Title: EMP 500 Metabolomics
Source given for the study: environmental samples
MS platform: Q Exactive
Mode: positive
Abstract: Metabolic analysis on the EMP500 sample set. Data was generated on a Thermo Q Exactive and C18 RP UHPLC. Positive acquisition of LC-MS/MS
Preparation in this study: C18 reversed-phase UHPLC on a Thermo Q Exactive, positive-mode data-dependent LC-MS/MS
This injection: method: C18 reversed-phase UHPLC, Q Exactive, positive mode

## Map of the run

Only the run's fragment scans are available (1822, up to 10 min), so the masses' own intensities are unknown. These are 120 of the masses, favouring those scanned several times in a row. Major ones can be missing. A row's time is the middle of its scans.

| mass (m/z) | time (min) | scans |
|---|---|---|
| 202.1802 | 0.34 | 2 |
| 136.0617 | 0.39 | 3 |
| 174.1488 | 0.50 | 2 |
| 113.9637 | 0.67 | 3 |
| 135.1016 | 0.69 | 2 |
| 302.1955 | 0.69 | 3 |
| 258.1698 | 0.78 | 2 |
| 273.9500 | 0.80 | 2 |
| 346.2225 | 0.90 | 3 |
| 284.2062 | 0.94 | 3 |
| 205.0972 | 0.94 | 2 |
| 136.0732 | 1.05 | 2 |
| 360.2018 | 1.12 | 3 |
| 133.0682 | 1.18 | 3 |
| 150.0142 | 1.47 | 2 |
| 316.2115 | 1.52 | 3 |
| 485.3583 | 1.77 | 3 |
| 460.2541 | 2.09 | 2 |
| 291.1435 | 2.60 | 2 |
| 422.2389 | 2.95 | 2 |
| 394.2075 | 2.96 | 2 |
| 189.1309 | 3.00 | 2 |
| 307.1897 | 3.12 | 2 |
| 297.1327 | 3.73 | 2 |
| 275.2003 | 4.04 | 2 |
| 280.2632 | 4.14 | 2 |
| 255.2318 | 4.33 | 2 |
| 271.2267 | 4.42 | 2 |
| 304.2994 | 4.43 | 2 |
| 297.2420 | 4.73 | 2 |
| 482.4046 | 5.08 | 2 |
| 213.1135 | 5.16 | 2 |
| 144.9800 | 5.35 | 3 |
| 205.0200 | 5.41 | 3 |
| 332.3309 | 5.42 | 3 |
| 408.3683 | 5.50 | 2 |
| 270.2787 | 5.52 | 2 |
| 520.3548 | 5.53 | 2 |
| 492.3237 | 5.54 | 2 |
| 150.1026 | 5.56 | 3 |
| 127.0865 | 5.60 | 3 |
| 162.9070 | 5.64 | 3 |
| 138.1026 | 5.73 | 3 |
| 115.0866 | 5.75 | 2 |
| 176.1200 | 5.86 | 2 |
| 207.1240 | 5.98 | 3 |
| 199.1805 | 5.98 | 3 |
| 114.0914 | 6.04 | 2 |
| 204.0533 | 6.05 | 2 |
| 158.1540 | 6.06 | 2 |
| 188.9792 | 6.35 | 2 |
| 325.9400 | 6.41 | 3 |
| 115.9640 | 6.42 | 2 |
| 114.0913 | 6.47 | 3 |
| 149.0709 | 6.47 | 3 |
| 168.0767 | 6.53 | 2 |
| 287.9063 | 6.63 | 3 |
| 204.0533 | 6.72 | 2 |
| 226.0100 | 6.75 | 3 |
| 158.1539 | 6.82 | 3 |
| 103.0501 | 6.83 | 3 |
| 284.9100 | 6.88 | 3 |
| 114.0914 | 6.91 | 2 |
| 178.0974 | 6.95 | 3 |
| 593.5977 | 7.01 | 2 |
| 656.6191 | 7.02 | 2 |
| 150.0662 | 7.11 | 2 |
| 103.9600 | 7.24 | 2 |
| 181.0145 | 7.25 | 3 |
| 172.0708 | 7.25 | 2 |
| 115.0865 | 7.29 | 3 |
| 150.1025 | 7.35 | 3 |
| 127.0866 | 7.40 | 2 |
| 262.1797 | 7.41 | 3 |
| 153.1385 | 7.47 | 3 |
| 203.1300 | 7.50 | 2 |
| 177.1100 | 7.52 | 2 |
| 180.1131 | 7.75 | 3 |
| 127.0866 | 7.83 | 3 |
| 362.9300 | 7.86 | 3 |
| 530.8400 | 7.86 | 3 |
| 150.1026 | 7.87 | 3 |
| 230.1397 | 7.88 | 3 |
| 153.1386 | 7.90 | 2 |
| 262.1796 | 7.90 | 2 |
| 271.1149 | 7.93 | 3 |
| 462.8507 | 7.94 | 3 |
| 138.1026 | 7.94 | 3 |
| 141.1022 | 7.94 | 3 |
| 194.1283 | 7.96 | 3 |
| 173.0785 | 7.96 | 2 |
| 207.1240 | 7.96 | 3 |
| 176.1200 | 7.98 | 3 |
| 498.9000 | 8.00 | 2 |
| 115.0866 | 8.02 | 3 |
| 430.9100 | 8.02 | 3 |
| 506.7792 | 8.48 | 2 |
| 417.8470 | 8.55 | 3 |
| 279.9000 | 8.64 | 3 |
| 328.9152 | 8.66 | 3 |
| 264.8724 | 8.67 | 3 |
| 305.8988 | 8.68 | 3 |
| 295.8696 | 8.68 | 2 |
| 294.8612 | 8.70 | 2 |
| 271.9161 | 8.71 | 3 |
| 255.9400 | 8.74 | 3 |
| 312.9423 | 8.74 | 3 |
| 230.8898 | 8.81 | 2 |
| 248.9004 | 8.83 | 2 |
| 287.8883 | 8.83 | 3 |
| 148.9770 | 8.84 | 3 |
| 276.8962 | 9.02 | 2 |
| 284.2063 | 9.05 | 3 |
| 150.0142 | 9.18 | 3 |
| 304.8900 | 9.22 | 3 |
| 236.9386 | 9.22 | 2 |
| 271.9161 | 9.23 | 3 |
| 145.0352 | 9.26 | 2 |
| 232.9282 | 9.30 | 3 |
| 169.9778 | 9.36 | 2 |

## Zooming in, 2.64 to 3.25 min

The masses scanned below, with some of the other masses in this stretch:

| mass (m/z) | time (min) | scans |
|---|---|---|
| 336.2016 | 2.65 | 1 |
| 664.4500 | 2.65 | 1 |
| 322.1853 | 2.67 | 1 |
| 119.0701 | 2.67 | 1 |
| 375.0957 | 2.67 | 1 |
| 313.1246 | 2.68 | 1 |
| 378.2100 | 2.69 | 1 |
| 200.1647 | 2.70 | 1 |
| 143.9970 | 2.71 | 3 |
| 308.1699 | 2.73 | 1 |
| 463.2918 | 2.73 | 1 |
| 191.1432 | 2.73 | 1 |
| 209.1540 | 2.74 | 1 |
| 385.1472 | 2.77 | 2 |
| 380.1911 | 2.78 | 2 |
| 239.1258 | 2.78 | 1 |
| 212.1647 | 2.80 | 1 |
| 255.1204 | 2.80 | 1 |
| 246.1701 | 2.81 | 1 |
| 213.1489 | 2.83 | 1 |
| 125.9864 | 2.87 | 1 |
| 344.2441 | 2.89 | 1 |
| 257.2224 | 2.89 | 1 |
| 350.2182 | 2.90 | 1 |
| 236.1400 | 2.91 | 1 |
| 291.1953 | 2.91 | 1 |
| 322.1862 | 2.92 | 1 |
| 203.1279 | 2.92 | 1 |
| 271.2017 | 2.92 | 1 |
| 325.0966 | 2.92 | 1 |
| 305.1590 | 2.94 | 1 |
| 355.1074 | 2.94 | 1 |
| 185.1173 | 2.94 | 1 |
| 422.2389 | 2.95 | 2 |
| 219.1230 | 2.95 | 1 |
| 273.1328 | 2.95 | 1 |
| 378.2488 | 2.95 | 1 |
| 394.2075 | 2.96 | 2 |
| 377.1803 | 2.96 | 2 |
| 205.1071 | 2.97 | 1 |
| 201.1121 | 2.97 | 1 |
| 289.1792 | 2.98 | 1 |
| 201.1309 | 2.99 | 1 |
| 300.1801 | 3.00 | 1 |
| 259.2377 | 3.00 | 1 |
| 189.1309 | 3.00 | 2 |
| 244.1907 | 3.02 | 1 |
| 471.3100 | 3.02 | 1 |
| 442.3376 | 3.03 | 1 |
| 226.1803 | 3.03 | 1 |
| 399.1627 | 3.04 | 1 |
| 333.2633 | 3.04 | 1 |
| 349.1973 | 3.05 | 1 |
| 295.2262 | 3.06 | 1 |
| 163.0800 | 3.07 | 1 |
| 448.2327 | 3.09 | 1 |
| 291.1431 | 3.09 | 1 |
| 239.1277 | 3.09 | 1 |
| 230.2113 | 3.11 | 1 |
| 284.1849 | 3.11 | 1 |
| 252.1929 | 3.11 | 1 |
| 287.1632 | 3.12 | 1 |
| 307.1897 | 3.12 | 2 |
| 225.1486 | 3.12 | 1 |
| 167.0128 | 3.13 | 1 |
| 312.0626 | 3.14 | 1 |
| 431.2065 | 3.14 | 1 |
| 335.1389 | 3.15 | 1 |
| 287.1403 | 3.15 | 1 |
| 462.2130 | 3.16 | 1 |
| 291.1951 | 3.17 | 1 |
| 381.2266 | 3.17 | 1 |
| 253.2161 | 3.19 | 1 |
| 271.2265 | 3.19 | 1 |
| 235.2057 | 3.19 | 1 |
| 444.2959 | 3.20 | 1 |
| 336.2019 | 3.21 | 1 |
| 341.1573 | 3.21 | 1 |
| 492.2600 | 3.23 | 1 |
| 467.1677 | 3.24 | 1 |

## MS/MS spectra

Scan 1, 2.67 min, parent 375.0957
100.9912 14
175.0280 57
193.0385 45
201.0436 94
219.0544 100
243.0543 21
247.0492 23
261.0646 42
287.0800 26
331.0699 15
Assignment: Reads as metal adduct ion.

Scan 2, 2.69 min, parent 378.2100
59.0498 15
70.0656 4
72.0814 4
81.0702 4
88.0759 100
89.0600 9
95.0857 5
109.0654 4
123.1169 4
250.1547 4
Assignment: Fragments with one fitting formula: 89.0600 C4H9O2+, 88.0759 C4H10NO+, 59.0498 C3H7O+. Ranked ion formulas (unconfirmed): C17H32NO8+ 0.17.

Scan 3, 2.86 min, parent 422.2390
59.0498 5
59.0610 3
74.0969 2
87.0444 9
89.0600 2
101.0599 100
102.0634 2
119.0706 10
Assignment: Tentative composition C19H36NO9+.
Annotated peaks: 119.0706 C5H11O3+ | 101.0599 C5H9O2+ | 87.0444 C4H7O2+ | 59.0498 C3H7O+

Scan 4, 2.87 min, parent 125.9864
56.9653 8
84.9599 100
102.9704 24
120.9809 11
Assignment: Likely calcium adduct ion: CaC3H4NO2+.

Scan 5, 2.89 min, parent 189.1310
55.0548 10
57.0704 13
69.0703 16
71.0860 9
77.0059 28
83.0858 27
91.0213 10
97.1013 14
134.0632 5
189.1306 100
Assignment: Ion C10H21OS+, likely [M+H]+ of C10H20OS; structure open.
Annotated peaks: 189.1306 C10H21OS+ (precursor) | 97.1013 C7H13+ loss of C3H8OS | 91.0213 C3H7OS+ loss of C7H14 | 83.0858 C6H11+ | 77.0059 C2H5OS+ | 71.0860 C5H11+ | 69.0703 C5H9+ | 57.0704 C4H9+ | 55.0548 C4H7+

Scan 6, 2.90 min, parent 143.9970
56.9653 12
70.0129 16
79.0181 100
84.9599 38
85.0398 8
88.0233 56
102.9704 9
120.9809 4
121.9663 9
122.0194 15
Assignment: Fragments with one fitting formula: 79.0181 C5H3O+.

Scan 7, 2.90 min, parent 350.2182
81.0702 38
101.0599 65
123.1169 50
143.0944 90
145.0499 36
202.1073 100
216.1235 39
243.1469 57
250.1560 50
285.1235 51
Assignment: The ion is C16H32NO7+. A better scan would help confirm this.
Annotated peaks: 250.1560 C15H22O3+• | 216.1235 C10H18NO4+ | 202.1073 C9H16NO4+ | 145.0499 C6H9O4+ | 123.1169 C9H15+ | 101.0599 C5H9O2+ | 81.0702 C6H9+

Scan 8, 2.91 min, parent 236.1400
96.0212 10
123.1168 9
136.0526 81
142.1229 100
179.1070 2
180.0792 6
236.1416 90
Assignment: Tentative composition C11H23ClNO2+. A better scan would help confirm this.
Chance of each structure for C11H22ClNO2 [M+H]+: CC1(C)CC(O)CC(C)(C)N1OCCCl (in silico) (0.10) | none of these (0.90)
Annotated peaks: 236.1416 C11H23ClNO2+ (precursor) | 180.0792 C7H15ClNO2+ loss of C4H8 | 142.1229 C8H16NO+ loss of C3H7ClO | 136.0526 C5H11ClNO+ | 123.1168 C9H15+ | 96.0212 C2H7ClNO+

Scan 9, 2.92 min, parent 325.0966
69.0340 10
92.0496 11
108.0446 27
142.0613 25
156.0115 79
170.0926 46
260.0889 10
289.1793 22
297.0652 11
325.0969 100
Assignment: Ion C13H17N4O4S+, likely [M+H]+ of C13H16N4O4S; structure open.
Annotated peaks: 325.0969 C13H17N4O4S+ (precursor) | 297.0652 C11H13N4O4S+ loss of C2H4 | 170.0926 C7H12N3O2+ | 156.0115 C6H6NO2S+ | 142.0613 C5H8N3O2+ | 108.0446 C6H6NO+ | 92.0496 C6H6N+ | 69.0340 C4H5O+

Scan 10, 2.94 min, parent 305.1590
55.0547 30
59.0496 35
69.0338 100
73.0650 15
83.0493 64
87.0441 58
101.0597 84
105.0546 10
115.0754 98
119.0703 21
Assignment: Ion C14H25O7+, likely [M+H]+ of C14H24O7; structure open.
Annotated peaks: 119.0703 C5H11O3+ | 115.0754 C6H11O2+ | 105.0546 C4H9O3+ | 101.0597 C5H9O2+ | 87.0441 C4H7O2+ | 83.0493 C5H7O+ | 73.0650 C4H9O+ | 69.0338 C4H5O+ | 59.0496 C3H7O+ | 55.0547 C4H7+

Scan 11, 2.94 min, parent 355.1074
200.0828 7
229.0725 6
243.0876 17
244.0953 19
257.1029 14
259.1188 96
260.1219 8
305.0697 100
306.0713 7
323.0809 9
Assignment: Ion C14H19N4O5S+, likely [M+H]+ of C14H18N4O5S; structure open.
Annotated peaks: 323.0809 C13H15N4O4S+ loss of CH4O | 305.0697 C13H13N4O3S+ | 259.1188 C13H15N4O2+ loss of CH4O3S | 257.1029 C13H13N4O2+ | 244.0953 C12H12N4O2+• | 243.0876 C12H11N4O2+ | 229.0725 C11H9N4O2+ | 200.0828 C11H10N3O+

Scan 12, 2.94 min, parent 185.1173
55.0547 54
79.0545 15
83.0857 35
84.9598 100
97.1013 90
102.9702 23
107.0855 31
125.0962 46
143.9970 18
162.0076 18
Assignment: The ion is C10H17O3+.
Chance of each structure for C10H18O4 [M+H-H2O]+: COC(=O)CCCCCCCC(=O)O (0.19) | none of these (0.81)
Annotated peaks: 125.0962 C8H13O+ loss of C2H4O2 | 107.0855 C8H11+ loss of C2H6O3 | 97.1013 C7H13+ loss of C3H4O3 | 83.0857 C6H11+ | 79.0545 C6H7+ | 55.0547 C4H7+

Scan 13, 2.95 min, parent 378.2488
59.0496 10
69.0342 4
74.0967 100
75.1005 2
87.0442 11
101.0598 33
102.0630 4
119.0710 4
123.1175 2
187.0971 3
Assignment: Tentative composition C18H36NO7+. A better scan would help confirm this.
Annotated peaks: 101.0598 C5H9O2+ | 87.0442 C4H7O2+ | 59.0496 C3H7O+

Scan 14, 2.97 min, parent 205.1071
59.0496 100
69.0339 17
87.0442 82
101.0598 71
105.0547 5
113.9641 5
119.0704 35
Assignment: Ion C9H17O5+, likely [M+H]+ of C9H16O5; structure open.
Chance of each structure for C9H16O5 [M+H]+: [(2R)-4-methoxy-4-oxobutan-2-yl] (3R)-3-hydroxybutanoate, COC(=O)CC(C)OC(=O)CC(C)O (in silico) (0.11) | none of these (0.89)
Annotated peaks: 119.0704 C5H11O3+ loss of C4H6O2 | 105.0547 C4H9O3+ | 101.0598 C5H9O2+ | 87.0442 C4H7O2+ | 69.0339 C4H5O+ | 59.0496 C3H7O+

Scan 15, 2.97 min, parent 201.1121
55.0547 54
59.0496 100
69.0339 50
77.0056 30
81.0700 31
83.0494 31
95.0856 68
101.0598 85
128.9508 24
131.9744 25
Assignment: The ion is C10H17O4+.
Annotated peaks: 101.0598 C5H9O2+ | 95.0856 C7H11+ | 83.0494 C5H7O+ | 81.0700 C6H9+ | 69.0339 C4H5O+ | 59.0496 C3H7O+ | 55.0547 C4H7+

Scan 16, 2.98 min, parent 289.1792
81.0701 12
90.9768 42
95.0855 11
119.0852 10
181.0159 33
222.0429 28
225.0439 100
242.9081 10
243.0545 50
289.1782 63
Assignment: Fragments with one fitting formula: 119.0852 C9H11+, 95.0855 C7H11+, 81.0701 C6H9+.

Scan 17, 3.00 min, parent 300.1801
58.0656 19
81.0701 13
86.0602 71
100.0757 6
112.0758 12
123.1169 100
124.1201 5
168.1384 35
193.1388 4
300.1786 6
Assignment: The ion is C15H26NO5+.
Annotated peaks: 300.1786 C15H26NO5+ (precursor) | 168.1384 C10H18NO+ | 123.1169 C9H15+ | 112.0758 C6H10NO+ | 100.0757 C5H10NO+ | 86.0602 C4H8NO+ | 81.0701 C6H9+ | 58.0656 C3H8N+

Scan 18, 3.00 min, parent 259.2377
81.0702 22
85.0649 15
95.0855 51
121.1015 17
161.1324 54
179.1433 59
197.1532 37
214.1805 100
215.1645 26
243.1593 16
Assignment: Ion C14H31N2O2+, likely [M+H]+ of C14H30N2O2; structure open. A better scan would help confirm this.
Annotated peaks: 214.1805 C12H24NO2+ loss of C2H7N | 121.1015 C9H13+ | 95.0855 C7H11+ | 85.0649 C5H9O+ | 81.0702 C6H9+

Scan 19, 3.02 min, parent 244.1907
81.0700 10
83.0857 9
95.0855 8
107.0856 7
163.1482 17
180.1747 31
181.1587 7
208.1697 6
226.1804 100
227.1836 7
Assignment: Ion C13H26NO3+, likely [M+H]+ of C13H25NO3; structure open. Likely class: Fatty Acyls.
Chance of each structure for C13H25NO3 [M+H]+: 13-amino-13-oxotridecanoic acid, NC(=O)CCCCCCCCCCCC(=O)O (in silico) (0.21) | none of these (0.79)
Annotated peaks: 226.1804 C13H24NO2+ loss of H2O | 208.1697 C13H22NO+ loss of 2 H2O | 181.1587 C12H21O+ loss of CH5NO2 | 180.1747 C12H22N+ loss of CH2O2 + H2O | 163.1482 C12H19+ | 107.0856 C8H11+ | 95.0855 C7H11+ | 83.0857 C6H11+ | 81.0700 C6H9+

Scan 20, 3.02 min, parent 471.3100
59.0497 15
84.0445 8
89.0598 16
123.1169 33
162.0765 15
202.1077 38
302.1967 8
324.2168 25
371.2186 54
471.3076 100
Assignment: Fragments with one fitting formula: 123.1169 C9H15+, 89.0598 C4H9O2+, 84.0445 C4H6NO+, 59.0497 C3H7O+. Possible markers: 89.0598 (polyethylene glycol unit).

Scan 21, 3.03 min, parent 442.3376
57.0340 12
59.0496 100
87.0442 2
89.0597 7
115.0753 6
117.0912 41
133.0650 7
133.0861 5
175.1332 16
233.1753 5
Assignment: Likely PPG (7), CC(O)COC(C)COC(C)COC(C)COC(C)COC(C)COC(C)CO (C21H44O8, [M+NH4]+).
Chance of each structure for C21H44O8 [M+NH4]+: PPG (7), CC(O)COC(C)COC(C)COC(C)COC(C)COC(C)COC(C)CO (0.84) | CC(O)COCC(C)OCC(C)OCC(C)OCC(C)OCC(C)OCC(C)O (0.03) | none of these (0.13)
Annotated peaks: 233.1753 C12H25O4+ | 175.1332 C9H19O3+ | 133.0861 C6H13O3+ | 133.0650 C9H9O+ | 117.0912 C6H13O2+ | 115.0753 C6H11O2+ | 89.0597 C4H9O2+ (*COC(C)CO) | 59.0496 C3H7O+ | 57.0340 C3H5O+

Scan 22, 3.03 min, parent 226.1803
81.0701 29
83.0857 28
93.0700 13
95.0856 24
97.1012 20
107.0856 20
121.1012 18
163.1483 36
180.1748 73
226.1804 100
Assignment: Appears at about the same time as scan 19, and the two masses fit one molecule, C13H25NO3, as [M+H]+ there and [M+H-H2O]+ here. That would make the ion C13H24NO2+.
Annotated peaks: 226.1804 C13H24NO2+ (precursor) | 180.1748 C12H22N+ loss of CH2O2 | 163.1483 C12H19+ loss of CH5NO2 | 121.1012 C9H13+ | 107.0856 C8H11+ | 97.1012 C7H13+ | 95.0856 C7H11+ | 93.0700 C7H9+ | 83.0857 C6H11+ | 81.0701 C6H9+

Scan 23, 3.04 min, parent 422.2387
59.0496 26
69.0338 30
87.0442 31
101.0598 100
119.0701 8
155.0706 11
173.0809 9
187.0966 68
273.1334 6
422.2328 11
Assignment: Tentative composition C19H36NO9+. A better scan would help confirm this.
Annotated peaks: 273.1334 C13H21O6+ | 187.0966 C9H15O4+ | 173.0809 C8H13O4+ | 155.0706 C8H11O3+ | 119.0701 C5H11O3+ | 101.0598 C5H9O2+ | 87.0442 C4H7O2+ | 69.0338 C4H5O+ | 59.0496 C3H7O+

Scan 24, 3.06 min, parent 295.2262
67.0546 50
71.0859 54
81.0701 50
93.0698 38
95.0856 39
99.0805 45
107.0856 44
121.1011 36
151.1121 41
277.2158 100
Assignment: The ion is C18H31O3+.
Annotated peaks: 277.2158 C18H29O2+ loss of H2O | 151.1121 C10H15O+ | 121.1011 C9H13+ | 107.0856 C8H11+ | 99.0805 C6H11O+ | 95.0856 C7H11+ | 93.0698 C7H9+ | 81.0701 C6H9+ | 71.0859 C5H11+ | 67.0546 C5H7+

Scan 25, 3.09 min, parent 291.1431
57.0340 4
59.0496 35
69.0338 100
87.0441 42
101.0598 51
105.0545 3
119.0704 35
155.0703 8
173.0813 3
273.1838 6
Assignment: [M+H]+ of C13H22O7; best candidate, uncertain: COC(=O)CC(C)OC(=O)CC(C)OC(=O)CC(C)O.
Chance of each structure for C13H22O7 [M+H]+: COC(=O)CC(C)OC(=O)CC(C)OC(=O)CC(C)O (0.54) | 3-[3-(4-hydroxybutanoyloxy)pentanoyloxy]butanoic acid, CCC(CC(=O)OC(C)CC(=O)O)OC(=O)CCCO (0.04) | none of these (0.42)
Annotated peaks: 155.0703 C8H11O3+ | 119.0704 C5H11O3+ | 101.0598 C5H9O2+ | 87.0441 C4H7O2+ | 69.0338 C4H5O+ | 59.0496 C3H7O+

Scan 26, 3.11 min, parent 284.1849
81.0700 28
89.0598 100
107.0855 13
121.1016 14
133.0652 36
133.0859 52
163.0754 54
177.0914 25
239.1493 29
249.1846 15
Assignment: Ion C15H26NO4+, likely [M+NH4]+ of C15H22O4; structure open.
Annotated peaks: 133.0652 C9H9O+ | 121.1016 C9H13+ | 107.0855 C8H11+ | 81.0700 C6H9+

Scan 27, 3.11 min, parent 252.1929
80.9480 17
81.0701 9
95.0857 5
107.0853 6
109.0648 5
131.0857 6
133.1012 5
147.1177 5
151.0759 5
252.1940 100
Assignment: Ion C13H27NNaO2+, likely [M+Na]+ of C13H27NO2; structure open. This ion alone may not settle the call.
Annotated peaks: 252.1940 C13H27NNaO2+ (precursor) | 147.1177 C11H15+ | 133.1012 C10H13+ | 109.0648 C7H9O+ | 107.0853 C8H11+ | 95.0857 C7H11+ | 81.0701 C6H9+

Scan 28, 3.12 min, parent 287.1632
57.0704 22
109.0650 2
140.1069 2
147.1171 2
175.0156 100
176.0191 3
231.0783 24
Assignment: The ion is C18H23O3+. A better scan would help confirm this. Some main peaks are unassigned, so the spectrum may be mixed.

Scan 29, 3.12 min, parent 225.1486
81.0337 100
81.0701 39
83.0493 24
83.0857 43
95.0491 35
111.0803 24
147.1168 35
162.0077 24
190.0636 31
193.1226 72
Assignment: Ion C13H21O3+, likely [M+H]+ of C13H20O3; structure open.
Annotated peaks: 193.1226 C12H17O2+ loss of CH4O | 147.1168 C11H15+ loss of C2H6O3 | 111.0803 C7H11O+ | 95.0491 C6H7O+ | 83.0857 C6H11+ | 83.0493 C5H7O+ | 81.0701 C6H9+ | 81.0337 C5H5O+

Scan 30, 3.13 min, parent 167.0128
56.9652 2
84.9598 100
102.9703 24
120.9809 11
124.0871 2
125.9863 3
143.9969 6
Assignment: Reads as inorganic or metal-containing ion.

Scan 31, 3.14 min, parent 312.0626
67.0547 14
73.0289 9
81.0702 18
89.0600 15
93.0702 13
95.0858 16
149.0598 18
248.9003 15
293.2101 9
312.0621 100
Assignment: Fragments with one fitting formula: 95.0858 C7H11+, 93.0702 C7H9+, 89.0600 C4H9O2+, 81.0702 C6H9+, 73.0289 C3H5O2+, 67.0547 C5H7+. Possible markers: 89.0600 (polyethylene glycol unit).

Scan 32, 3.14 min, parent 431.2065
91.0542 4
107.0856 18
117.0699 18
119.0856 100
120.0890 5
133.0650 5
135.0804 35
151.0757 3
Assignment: Tentative composition C24H31O7+.
Annotated peaks: 135.0804 C9H11O+ | 133.0650 C9H9O+ | 119.0856 C9H11+ | 117.0699 C9H9+ | 107.0856 C8H11+

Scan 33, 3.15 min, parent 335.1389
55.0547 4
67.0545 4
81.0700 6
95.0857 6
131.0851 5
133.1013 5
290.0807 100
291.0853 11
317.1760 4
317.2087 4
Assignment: Tentative composition C20H19N2O3+. A better scan would help confirm this.
Chance of each structure for C20H18N2O3 [M+H]+: CN(C)CCN1C(=O)c2cccc3cc4cc(O)ccc4c(c23)C1=O (0.07) | CN(C)CCN1C(=O)c2cccc3cc4ccc(O)cc4c(c23)C1=O (0.04) | CN(C)CCN1C(=O)c2cccc3cc4c(O)cccc4c(c23)C1=O (0.03) | CN(C)CCN1C(=O)c2cccc3c2c(cc2c(O)cccc23)C1=O (0.03) | none of these (0.83)
Annotated peaks: 290.0807 C18H12NO3+ loss of C2H7N | 133.1013 C10H13+ | 131.0851 C10H11+ | 95.0857 C7H11+ | 81.0700 C6H9+ | 67.0545 C5H7+ | 55.0547 C4H7+

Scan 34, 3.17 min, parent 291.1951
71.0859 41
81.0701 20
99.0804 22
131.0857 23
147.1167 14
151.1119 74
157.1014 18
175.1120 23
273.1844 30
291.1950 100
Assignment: The ion is C18H27O3+.
Annotated peaks: 291.1950 C18H27O3+ (precursor) | 273.1844 C18H25O2+ loss of H2O | 175.1120 C12H15O+ | 157.1014 C12H13+ | 151.1119 C10H15O+ | 147.1167 C11H15+ | 131.0857 C10H11+ | 99.0804 C6H11O+ | 81.0701 C6H9+ | 71.0859 C5H11+

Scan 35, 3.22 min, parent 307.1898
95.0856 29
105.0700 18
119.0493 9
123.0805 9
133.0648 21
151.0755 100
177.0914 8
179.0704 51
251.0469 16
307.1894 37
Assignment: The ion is C18H27O4+.
Annotated peaks: 307.1894 C18H27O4+ (precursor) | 179.0704 C10H11O3+ | 177.0914 C11H13O2+ | 151.0755 C9H11O2+ | 133.0648 C9H9O+ | 123.0805 C8H11O+ | 119.0493 C8H7O+ | 105.0700 C8H9+ | 95.0856 C7H11+

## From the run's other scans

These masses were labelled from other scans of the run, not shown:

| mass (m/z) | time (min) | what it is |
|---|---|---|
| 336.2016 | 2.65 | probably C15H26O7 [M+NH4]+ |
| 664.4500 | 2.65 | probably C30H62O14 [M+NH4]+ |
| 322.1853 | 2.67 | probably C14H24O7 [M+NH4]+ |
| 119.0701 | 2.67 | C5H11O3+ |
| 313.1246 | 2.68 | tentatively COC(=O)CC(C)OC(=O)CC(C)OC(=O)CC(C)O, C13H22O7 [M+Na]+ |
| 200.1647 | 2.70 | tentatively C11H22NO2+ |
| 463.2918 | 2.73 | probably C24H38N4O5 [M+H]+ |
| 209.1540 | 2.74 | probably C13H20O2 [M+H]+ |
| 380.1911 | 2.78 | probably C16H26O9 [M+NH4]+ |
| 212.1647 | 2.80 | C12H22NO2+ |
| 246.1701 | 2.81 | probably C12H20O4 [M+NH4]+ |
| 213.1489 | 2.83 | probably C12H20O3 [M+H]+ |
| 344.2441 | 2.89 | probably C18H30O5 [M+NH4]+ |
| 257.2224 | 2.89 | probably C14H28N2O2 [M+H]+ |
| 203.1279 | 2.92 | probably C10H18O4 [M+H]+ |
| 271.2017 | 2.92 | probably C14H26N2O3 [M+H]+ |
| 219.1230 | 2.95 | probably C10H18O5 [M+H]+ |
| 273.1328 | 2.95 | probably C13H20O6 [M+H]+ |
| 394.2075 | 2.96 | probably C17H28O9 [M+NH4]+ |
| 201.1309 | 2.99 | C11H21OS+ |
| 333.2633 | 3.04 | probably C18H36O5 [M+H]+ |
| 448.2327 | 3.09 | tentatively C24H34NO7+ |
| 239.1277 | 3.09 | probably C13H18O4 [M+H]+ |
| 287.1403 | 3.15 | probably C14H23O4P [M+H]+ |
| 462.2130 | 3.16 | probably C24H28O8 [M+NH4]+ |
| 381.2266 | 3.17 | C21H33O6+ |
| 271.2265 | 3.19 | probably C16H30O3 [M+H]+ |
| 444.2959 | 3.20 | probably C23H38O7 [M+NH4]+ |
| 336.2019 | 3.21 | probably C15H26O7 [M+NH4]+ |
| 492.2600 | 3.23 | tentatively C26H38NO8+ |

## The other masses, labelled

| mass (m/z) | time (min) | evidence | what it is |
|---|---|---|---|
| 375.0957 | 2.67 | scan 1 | probably a metal adduct ion |
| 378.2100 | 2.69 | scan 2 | unknown |
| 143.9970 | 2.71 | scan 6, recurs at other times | unknown (perhaps background, or a peak's tail) |
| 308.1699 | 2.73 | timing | probably [M+NH4]+ of the molecule that gives 313.1246 (tentatively COC(=O)CC(C)OC(=O)CC(C)OC(=O)CC(C)O) |
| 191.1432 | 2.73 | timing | probably [M+H-H2O]+ of the molecule that gives 209.1540 (C13H20O2) |
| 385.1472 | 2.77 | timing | probably [M+Na]+ of the molecule that gives 380.1911 (C16H26O9) |
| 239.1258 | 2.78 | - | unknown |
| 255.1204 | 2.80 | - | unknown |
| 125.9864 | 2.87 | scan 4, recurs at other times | probably a calcium adduct ion (perhaps background, or a peak's tail) |
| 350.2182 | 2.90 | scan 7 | probably C16H32NO7+ |
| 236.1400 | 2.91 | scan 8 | tentatively C11H23ClNO2+ |
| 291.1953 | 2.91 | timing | probably [M+H-2H2O]+ of the molecule that gives 344.2441 (C18H30O5) |
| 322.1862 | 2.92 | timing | probably [M+NH4]+ of the molecule that gives 305.1590 (C14H24O7) |
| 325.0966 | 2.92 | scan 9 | probably C13H16N4O4S [M+H]+ |
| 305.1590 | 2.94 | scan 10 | probably C14H24O7 [M+H]+ |
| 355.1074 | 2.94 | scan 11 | probably C14H18N4O5S [M+H]+ |
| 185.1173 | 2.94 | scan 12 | C10H17O3+ |
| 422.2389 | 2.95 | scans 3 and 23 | tentatively C19H36NO9+ |
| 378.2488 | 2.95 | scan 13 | tentatively C18H36NO7+ |
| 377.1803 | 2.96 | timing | probably [M+H]+ of the molecule that gives 394.2075 (C17H28O9) |
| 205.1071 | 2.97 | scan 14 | probably C9H16O5 [M+H]+ |
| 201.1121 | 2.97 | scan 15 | C10H17O4+ |
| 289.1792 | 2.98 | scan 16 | unknown |
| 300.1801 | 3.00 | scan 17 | C15H26NO5+ |
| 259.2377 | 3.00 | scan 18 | probably C14H30N2O2 [M+H]+ |
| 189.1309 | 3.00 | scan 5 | probably C10H20OS [M+H]+ |
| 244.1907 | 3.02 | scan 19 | probably C13H25NO3 [M+H]+ |
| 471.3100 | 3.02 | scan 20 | unknown |
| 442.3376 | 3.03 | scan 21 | likely PPG (7), C21H44O8 [M+NH4]+, usually a lab contaminant |
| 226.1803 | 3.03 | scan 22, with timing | probably [M+H-H2O]+ of the molecule that gives 244.1907 (C13H25NO3) |
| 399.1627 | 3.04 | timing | probably [M+Na]+ of the molecule that gives 394.2075 (C17H28O9) |
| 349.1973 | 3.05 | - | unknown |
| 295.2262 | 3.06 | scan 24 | C18H31O3+ |
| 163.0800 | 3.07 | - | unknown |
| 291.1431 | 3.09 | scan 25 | tentatively COC(=O)CC(C)OC(=O)CC(C)OC(=O)CC(C)O, C13H22O7 [M+H]+ |
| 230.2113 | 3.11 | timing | probably [M+H]+ of the molecule that gives 252.1929 (C13H27NO2) |
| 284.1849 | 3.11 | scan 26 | probably C15H22O4 [M+NH4]+ |
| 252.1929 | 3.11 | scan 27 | probably C13H27NO2 [M+Na]+ |
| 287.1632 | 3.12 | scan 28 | probably C18H23O3+ (the spectrum may be mixed) |
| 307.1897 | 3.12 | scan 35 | C18H27O4+ |
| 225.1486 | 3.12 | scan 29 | probably C13H20O3 [M+H]+ |
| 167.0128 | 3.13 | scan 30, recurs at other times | probably an inorganic or metal-containing ion (perhaps background, or a peak's tail) |
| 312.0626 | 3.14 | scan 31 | unknown |
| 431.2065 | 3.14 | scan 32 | tentatively C24H31O7+ |
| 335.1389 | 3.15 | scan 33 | tentatively C20H19N2O3+ |
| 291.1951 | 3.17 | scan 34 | C18H27O3+ |
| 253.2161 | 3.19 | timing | probably [M+H-H2O]+ of the molecule that gives 271.2265 (C16H30O3) |
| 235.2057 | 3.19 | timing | probably [M+H-2H2O]+ of the molecule that gives 271.2265 (C16H30O3) |
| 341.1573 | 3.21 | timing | probably [M+Na]+ of the molecule that gives 336.2019 (C15H26O7) |
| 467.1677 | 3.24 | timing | probably [M+Na]+ of the molecule that gives 462.2130 (C24H28O8) |

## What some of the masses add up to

- At 2.68 min, 2 masses probably come from one molecule, tentatively COC(=O)CC(C)OC(=O)CC(C)OC(=O)CC(C)O (C13H22O7): 313.1246 [M+Na]+ and 308.1699 [M+NH4]+.
- At 2.74 min, 2 masses probably come from one molecule, C13H20O2: 209.1540 [M+H]+ and 191.1432 [M+H-H2O]+.
- At 2.78 min, 2 masses probably come from one molecule, C16H26O9: 380.1911 [M+NH4]+ and 385.1472 [M+Na]+.
- At 2.89 min, 2 masses probably come from one molecule, C18H30O5: 344.2441 [M+NH4]+ and 291.1953 [M+H-2H2O]+.
- At 2.94 min, 2 masses probably come from one molecule, C14H24O7: 305.1590 [M+H]+ and 322.1862 [M+NH4]+.
- At 2.96 min, 3 masses probably come from one molecule, C17H28O9: 394.2075 [M+NH4]+, 377.1803 [M+H]+ and 399.1627 [M+Na]+.
- At 3.02 min, 2 masses probably come from one molecule, C13H25NO3: 244.1907 [M+H]+ and 226.1803 [M+H-H2O]+.
- At 3.11 min, 2 masses probably come from one molecule, C13H27NO2: 252.1929 [M+Na]+ and 230.2113 [M+H]+.
- At 3.16 min, 2 masses probably come from one molecule, C24H28O8: 462.2130 [M+NH4]+ and 467.1677 [M+Na]+.
- At 3.19 min, 3 masses probably come from one molecule, C16H30O3: 271.2265 [M+H]+, 253.2161 [M+H-H2O]+ and 235.2057 [M+H-2H2O]+.
- At 3.21 min, 2 masses probably come from one molecule, C15H26O7: 336.2019 [M+NH4]+ and 341.1573 [M+Na]+.